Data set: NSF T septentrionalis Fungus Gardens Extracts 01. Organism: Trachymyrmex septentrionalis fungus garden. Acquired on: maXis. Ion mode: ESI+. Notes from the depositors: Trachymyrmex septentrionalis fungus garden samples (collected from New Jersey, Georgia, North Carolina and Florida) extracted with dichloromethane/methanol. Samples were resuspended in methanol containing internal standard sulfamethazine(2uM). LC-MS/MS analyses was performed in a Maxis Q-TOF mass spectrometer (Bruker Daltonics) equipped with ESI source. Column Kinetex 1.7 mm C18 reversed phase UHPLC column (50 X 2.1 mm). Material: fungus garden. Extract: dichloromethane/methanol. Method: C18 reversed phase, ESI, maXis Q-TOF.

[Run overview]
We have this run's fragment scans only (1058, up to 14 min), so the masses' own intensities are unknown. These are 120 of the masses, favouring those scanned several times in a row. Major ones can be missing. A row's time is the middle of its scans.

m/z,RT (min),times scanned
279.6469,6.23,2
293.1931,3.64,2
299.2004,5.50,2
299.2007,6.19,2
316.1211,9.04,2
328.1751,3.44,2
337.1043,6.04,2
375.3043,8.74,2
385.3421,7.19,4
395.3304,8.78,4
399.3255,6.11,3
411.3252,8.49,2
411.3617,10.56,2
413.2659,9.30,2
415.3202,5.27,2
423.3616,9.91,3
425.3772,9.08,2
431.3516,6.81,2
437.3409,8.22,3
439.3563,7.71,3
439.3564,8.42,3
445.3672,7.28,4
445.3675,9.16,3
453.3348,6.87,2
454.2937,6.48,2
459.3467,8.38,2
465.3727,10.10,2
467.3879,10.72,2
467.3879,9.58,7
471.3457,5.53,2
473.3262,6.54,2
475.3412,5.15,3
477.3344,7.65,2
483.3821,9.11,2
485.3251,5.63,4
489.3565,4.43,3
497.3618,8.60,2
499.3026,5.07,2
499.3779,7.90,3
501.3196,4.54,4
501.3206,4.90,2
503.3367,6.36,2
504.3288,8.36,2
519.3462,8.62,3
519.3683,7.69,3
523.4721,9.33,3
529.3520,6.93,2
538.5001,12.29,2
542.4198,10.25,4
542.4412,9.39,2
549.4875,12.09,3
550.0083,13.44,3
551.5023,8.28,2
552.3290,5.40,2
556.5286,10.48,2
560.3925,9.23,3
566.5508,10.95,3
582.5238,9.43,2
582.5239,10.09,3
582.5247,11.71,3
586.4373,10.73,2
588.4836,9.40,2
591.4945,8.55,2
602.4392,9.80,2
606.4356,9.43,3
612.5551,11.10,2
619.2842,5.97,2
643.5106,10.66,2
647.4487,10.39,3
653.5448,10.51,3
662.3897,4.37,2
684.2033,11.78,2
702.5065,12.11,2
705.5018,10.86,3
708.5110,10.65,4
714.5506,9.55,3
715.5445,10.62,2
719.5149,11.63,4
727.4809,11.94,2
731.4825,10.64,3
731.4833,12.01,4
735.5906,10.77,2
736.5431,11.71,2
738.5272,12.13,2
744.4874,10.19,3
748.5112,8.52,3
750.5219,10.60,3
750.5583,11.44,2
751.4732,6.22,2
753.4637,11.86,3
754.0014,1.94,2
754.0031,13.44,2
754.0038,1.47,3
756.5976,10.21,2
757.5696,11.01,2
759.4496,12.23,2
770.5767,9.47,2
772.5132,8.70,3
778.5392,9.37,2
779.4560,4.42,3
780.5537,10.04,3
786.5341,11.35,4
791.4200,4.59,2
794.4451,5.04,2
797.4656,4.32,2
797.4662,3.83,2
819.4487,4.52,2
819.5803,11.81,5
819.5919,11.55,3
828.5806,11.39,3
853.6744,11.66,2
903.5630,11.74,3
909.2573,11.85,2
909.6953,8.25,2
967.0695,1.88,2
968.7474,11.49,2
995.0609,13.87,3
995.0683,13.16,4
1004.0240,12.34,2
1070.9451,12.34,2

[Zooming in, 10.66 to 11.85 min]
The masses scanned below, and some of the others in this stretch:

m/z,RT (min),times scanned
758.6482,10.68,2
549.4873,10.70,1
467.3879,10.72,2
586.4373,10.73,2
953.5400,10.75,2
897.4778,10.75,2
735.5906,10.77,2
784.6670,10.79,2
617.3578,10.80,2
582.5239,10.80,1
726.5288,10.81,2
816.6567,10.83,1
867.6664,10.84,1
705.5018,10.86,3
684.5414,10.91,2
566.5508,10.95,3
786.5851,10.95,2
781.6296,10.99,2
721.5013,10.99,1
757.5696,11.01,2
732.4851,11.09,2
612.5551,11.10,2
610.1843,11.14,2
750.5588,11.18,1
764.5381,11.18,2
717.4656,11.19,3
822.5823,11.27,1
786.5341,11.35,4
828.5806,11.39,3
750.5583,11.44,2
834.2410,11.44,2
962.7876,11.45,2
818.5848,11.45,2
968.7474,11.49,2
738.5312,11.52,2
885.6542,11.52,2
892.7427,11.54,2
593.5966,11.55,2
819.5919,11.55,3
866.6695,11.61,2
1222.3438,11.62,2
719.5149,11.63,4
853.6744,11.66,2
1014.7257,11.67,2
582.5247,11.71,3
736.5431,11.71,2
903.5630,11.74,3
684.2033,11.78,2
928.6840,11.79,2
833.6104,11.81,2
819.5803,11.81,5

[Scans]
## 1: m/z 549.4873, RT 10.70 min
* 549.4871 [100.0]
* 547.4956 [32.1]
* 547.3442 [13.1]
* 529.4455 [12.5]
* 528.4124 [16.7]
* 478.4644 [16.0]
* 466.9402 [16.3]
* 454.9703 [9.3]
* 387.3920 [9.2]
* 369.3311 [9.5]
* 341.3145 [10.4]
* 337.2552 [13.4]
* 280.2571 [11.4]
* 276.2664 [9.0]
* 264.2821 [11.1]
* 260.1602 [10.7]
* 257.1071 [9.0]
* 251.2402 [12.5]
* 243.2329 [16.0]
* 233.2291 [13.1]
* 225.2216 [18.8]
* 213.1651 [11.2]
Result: Best ion formula, uncertain: C35H65O4+.

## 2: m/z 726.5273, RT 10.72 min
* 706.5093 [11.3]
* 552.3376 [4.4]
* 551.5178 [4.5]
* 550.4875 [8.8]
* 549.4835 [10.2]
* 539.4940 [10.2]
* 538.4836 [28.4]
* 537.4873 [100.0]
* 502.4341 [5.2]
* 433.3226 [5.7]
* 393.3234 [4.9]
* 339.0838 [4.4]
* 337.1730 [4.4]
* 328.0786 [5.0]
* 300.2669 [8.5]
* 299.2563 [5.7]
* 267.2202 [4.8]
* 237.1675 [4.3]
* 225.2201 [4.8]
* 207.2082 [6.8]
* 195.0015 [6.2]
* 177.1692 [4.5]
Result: Best ion formula, uncertain: C37H77NO10P+. Confidence 0.86. Class: Glycerophospholipids.
Peak assignments:
- 538.4836 C33H64NO4+
- 537.4873 C34H65O4+
- 339.0838 C12H20O9P+
- 328.0786 C10H19NO9P+
- 300.2669 C21H34N+
- 225.2201 C15H29O+

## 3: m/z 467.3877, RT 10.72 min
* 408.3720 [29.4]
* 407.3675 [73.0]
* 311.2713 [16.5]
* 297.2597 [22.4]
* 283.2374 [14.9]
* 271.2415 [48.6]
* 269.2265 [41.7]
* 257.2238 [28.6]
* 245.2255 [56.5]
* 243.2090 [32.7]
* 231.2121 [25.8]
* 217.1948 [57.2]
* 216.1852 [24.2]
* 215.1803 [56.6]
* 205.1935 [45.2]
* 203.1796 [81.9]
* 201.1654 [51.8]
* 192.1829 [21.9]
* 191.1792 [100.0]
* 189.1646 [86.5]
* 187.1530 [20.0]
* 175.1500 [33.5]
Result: Best ion formula, uncertain: C32H51O2+. This scan alone may not settle the call. Confidence 0.83.
Peak assignments:
- 407.3675 C30H47+ (C2H4O2 lost)
- 271.2415 C20H31+
- 269.2265 C20H29+
- 245.2255 C18H29+
- 217.1948 C16H25+
- 203.1796 C15H23+
- 191.1792 C14H23+
- 189.1646 C14H21+

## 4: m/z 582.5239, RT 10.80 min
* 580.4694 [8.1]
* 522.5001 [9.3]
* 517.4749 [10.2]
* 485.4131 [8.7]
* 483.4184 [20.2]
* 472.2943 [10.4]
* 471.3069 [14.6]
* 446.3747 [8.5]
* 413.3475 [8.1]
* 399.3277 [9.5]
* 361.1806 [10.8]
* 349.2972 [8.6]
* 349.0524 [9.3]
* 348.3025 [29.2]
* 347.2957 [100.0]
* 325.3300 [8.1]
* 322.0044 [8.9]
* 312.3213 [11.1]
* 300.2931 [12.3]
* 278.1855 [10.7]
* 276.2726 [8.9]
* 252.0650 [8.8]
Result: Formula candidates: C39H68NO2+, score 0.27.

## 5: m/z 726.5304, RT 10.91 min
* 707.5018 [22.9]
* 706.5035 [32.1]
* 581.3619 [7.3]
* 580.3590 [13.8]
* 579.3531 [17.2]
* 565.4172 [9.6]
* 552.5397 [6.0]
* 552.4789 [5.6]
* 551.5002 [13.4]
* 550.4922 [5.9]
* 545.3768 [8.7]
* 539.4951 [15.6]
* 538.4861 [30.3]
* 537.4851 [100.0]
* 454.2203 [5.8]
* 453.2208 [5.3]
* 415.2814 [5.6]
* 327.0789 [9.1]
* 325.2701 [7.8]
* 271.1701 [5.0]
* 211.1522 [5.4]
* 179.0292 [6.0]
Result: Best ion formula, uncertain: C37H77NO10P+. This scan alone may not settle the call. Confidence 0.71.
Peak assignments:
- 551.5002 C35H67O4+
- 537.4851 C34H65O4+
- 415.2814 C19H44O7P+
- 271.1701 C18H23O2+

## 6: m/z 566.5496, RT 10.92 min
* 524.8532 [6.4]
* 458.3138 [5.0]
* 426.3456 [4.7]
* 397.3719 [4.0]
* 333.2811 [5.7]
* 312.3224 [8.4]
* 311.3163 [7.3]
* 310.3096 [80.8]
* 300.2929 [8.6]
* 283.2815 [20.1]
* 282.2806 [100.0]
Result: Ion formula C36H72NO3+; adduct and structure open. This scan alone may not settle the call.

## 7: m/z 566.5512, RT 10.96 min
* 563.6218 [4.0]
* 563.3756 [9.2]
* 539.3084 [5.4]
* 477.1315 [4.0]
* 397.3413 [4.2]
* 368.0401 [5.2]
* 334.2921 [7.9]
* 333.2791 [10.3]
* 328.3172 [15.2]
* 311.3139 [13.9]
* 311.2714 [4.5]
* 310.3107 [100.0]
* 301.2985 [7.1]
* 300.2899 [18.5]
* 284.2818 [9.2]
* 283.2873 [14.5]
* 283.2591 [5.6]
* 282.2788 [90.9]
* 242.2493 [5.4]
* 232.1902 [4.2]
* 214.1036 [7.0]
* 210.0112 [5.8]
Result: Ion formula C36H72NO3+; adduct and structure open. This scan alone may not settle the call. Confidence 0.92.
Peak assignments:
- 310.3107 C20H40NO+
- 300.2899 C18H38NO2+
- 282.2788 C18H36NO+
- 232.1902 C12H26NO3+

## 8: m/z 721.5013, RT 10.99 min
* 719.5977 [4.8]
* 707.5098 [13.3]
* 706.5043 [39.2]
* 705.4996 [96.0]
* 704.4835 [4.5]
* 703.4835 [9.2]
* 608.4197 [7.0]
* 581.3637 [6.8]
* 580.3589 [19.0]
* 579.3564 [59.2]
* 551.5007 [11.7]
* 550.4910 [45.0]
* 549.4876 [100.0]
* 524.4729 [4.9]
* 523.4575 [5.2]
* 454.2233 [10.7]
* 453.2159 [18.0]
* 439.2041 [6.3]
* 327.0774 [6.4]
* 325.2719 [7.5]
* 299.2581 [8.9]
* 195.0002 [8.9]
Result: Best ion formula, uncertain: C38H74O10P+.

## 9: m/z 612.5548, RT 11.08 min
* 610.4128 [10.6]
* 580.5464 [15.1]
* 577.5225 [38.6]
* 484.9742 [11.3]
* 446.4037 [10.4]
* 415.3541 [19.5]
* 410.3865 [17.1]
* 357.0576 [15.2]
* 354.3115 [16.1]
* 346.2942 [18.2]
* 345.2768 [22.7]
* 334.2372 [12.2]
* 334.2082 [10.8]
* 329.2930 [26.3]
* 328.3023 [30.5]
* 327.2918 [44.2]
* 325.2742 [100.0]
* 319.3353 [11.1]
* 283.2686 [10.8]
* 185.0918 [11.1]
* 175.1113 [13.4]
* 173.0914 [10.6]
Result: Best ion formula, uncertain: C37H74NO5+.

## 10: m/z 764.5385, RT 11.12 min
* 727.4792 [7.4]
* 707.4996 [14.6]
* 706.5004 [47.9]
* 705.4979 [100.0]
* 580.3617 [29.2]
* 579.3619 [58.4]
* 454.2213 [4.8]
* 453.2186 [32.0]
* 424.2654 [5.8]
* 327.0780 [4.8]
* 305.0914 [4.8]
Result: Best ion formula, uncertain: C40H79NO10P+. This scan alone may not settle the call.

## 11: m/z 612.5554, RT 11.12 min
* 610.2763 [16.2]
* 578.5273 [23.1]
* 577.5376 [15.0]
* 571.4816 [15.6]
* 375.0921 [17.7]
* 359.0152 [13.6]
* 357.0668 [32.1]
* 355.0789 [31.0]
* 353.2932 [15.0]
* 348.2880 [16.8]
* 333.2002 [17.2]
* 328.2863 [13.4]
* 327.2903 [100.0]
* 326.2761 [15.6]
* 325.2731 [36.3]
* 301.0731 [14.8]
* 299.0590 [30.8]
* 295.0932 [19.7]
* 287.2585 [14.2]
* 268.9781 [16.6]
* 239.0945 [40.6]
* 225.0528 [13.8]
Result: Best ion formula, uncertain: C37H74NO5+.

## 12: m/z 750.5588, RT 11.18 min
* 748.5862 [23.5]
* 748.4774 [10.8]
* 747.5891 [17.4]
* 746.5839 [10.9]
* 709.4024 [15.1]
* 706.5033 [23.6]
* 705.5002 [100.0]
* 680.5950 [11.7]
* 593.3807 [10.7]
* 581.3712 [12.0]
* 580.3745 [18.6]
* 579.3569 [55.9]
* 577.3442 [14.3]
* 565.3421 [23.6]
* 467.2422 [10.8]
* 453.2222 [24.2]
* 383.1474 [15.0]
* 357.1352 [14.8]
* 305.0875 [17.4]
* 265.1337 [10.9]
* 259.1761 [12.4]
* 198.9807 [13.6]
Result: Losses from the precursor: C2H7N to 705.5002.

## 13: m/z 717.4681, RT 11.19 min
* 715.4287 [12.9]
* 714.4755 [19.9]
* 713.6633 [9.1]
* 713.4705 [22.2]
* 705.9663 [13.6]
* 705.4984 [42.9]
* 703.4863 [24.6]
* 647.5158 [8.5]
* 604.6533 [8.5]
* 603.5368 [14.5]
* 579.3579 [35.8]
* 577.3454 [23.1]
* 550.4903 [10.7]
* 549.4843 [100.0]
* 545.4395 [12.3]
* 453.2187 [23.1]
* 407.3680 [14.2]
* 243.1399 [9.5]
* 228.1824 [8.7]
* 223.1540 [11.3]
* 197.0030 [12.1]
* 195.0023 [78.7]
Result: Best ion formula, uncertain: C36H71NaO10P+.

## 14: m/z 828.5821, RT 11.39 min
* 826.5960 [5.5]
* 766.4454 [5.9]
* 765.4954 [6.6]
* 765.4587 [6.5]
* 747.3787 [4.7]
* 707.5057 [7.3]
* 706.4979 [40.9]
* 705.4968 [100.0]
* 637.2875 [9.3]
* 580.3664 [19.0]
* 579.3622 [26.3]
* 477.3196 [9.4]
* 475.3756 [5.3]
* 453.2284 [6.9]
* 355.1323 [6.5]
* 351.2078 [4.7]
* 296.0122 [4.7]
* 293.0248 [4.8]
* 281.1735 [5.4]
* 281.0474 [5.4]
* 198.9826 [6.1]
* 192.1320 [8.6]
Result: Likely siloxane background ion. This scan alone may not settle the call. Confidence 0.90.

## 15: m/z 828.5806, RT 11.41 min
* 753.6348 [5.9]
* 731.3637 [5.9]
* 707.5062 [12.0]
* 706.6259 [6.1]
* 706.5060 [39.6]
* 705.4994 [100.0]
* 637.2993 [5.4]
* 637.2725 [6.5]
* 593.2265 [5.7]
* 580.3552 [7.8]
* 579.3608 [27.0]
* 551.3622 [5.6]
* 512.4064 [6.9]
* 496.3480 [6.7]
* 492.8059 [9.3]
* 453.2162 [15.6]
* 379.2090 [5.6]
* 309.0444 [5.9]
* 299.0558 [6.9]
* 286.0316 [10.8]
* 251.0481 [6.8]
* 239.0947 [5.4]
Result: Likely siloxane background ion. This scan alone may not settle the call. Confidence 0.93.

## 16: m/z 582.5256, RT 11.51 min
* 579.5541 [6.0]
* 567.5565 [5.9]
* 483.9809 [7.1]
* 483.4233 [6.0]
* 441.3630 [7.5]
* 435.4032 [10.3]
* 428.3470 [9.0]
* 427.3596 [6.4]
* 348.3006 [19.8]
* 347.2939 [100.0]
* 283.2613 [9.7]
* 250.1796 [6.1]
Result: Formula candidates: C39H68NO2+, score 0.20.

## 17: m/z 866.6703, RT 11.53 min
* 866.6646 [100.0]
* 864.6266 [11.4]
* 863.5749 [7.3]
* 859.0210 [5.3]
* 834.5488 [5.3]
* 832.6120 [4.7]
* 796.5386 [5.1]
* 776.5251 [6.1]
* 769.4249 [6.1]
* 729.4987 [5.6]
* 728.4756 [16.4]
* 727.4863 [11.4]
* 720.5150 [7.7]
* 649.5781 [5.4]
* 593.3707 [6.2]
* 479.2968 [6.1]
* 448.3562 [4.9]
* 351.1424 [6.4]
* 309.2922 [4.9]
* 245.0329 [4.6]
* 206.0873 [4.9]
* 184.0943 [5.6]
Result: Best ion formula, uncertain: C48H93NNaO10+. Another ion of the same compound would help confirm this.

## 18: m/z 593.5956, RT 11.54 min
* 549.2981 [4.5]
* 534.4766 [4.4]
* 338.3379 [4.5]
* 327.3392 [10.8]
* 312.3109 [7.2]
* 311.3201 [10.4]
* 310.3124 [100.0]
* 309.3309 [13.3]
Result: Ion formula C38H77N2O2+; adduct and structure open. This scan alone may not settle the call.

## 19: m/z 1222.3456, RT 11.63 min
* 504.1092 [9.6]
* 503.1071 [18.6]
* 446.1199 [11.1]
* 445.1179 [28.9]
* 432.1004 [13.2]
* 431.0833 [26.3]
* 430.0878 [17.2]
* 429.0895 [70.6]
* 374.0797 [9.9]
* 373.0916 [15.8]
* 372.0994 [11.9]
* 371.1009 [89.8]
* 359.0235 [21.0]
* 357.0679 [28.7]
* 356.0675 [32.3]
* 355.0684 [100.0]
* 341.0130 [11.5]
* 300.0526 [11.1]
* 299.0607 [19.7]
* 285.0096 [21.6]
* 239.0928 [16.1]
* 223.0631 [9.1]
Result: Likely siloxane background ion. Confidence 0.95.

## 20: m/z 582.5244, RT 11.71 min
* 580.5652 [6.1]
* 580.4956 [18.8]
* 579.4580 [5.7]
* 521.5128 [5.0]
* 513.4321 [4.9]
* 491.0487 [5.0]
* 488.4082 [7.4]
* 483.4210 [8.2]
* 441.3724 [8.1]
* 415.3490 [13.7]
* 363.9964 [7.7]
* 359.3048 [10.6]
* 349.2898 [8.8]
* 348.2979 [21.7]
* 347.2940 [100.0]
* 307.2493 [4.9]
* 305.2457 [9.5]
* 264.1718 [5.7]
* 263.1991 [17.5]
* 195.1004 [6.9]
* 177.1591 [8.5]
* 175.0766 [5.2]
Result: Formula candidates: C39H68NO2+, score 0.28.

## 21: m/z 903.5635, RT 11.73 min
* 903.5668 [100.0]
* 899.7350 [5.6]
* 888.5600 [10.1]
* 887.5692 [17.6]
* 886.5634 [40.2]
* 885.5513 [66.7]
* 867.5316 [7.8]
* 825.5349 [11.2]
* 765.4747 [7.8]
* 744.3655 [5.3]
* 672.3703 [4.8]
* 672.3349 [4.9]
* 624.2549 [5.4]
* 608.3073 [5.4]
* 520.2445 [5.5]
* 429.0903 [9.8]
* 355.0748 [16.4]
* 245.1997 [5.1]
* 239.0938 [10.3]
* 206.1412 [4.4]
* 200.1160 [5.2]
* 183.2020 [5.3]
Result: Ion formula C55H75N4O7+; adduct and structure open. This scan alone may not settle the call. Confidence 0.95.
Peak assignments:
- 903.5668 precursor
- 886.5634 C55H74N4O6+•
- 885.5513 C55H73N4O6+ (H2O lost)
- 672.3703 C44H50NO5+
- 520.2445 C29H34N3O6+
- 239.0938 C15H13NO2+•

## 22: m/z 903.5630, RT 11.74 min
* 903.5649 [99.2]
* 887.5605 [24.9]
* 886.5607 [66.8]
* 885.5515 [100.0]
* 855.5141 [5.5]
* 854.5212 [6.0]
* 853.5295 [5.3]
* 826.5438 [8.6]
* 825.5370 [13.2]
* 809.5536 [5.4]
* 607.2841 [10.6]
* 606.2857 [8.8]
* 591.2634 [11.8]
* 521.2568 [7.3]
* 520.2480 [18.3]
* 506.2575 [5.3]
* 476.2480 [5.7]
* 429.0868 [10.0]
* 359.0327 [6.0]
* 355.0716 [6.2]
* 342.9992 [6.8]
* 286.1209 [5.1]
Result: Ion formula C55H75N4O7+; adduct and structure open. This scan alone may not settle the call. Confidence 0.95.
Peak assignments:
- 886.5607 C55H74N4O6+•
- 885.5515 C55H73N4O6+ (H2O lost)
- 853.5295 C54H69N4O5+
- 825.5370 C51H73N2O7+ (C4H2N2 lost)
- 606.2857 C38H40NO6+
- 591.2634 C37H37NO6+•
- 520.2480 C34H34NO4+
- 355.0716 C21H11N2O4+

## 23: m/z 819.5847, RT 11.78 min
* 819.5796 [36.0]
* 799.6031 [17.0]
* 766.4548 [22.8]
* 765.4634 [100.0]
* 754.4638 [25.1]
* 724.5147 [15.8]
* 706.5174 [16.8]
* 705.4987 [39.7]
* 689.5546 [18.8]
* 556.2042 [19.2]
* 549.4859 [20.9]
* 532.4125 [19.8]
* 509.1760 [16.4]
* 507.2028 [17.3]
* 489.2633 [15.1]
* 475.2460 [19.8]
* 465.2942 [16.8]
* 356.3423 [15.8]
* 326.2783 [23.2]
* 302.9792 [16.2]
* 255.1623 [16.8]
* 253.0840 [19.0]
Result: Best ion formula, uncertain: C43H84N2O10P+. Another ion of the same compound would help confirm this.

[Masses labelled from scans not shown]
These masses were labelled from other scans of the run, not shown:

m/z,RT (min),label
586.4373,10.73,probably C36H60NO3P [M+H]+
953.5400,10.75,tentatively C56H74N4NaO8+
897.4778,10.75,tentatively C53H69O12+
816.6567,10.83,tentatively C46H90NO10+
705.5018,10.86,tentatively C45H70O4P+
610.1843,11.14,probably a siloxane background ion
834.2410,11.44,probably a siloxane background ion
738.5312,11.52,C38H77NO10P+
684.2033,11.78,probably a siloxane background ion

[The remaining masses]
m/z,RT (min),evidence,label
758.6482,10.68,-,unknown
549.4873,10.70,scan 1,tentatively C35H65O4+
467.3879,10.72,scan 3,tentatively C32H51O2+
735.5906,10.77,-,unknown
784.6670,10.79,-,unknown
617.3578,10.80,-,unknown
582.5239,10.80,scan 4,unknown
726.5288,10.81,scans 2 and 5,tentatively C37H77NO10P+
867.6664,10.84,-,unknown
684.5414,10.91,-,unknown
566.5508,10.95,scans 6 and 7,probably C36H72NO3+
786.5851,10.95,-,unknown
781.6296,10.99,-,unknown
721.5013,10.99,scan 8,tentatively C38H74O10P+
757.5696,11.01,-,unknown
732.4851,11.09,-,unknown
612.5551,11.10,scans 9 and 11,tentatively C37H74NO5+
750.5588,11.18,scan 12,unknown
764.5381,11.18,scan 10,tentatively C40H79NO10P+
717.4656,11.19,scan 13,tentatively C36H71NaO10P+
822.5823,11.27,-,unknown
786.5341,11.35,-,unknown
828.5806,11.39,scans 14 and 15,probably a siloxane background ion
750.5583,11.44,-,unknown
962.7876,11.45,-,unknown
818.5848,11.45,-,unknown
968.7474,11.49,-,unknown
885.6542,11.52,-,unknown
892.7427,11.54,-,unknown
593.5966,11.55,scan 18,probably C38H77N2O2+
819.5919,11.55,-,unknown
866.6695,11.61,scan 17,tentatively C48H93NNaO10+
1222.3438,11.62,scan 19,probably a siloxane background ion
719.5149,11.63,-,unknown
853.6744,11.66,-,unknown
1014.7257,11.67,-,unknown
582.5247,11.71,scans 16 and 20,unknown
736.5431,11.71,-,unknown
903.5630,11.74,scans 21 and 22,probably C55H75N4O7+
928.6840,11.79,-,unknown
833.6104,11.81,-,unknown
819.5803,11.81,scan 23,tentatively C43H84N2O10P+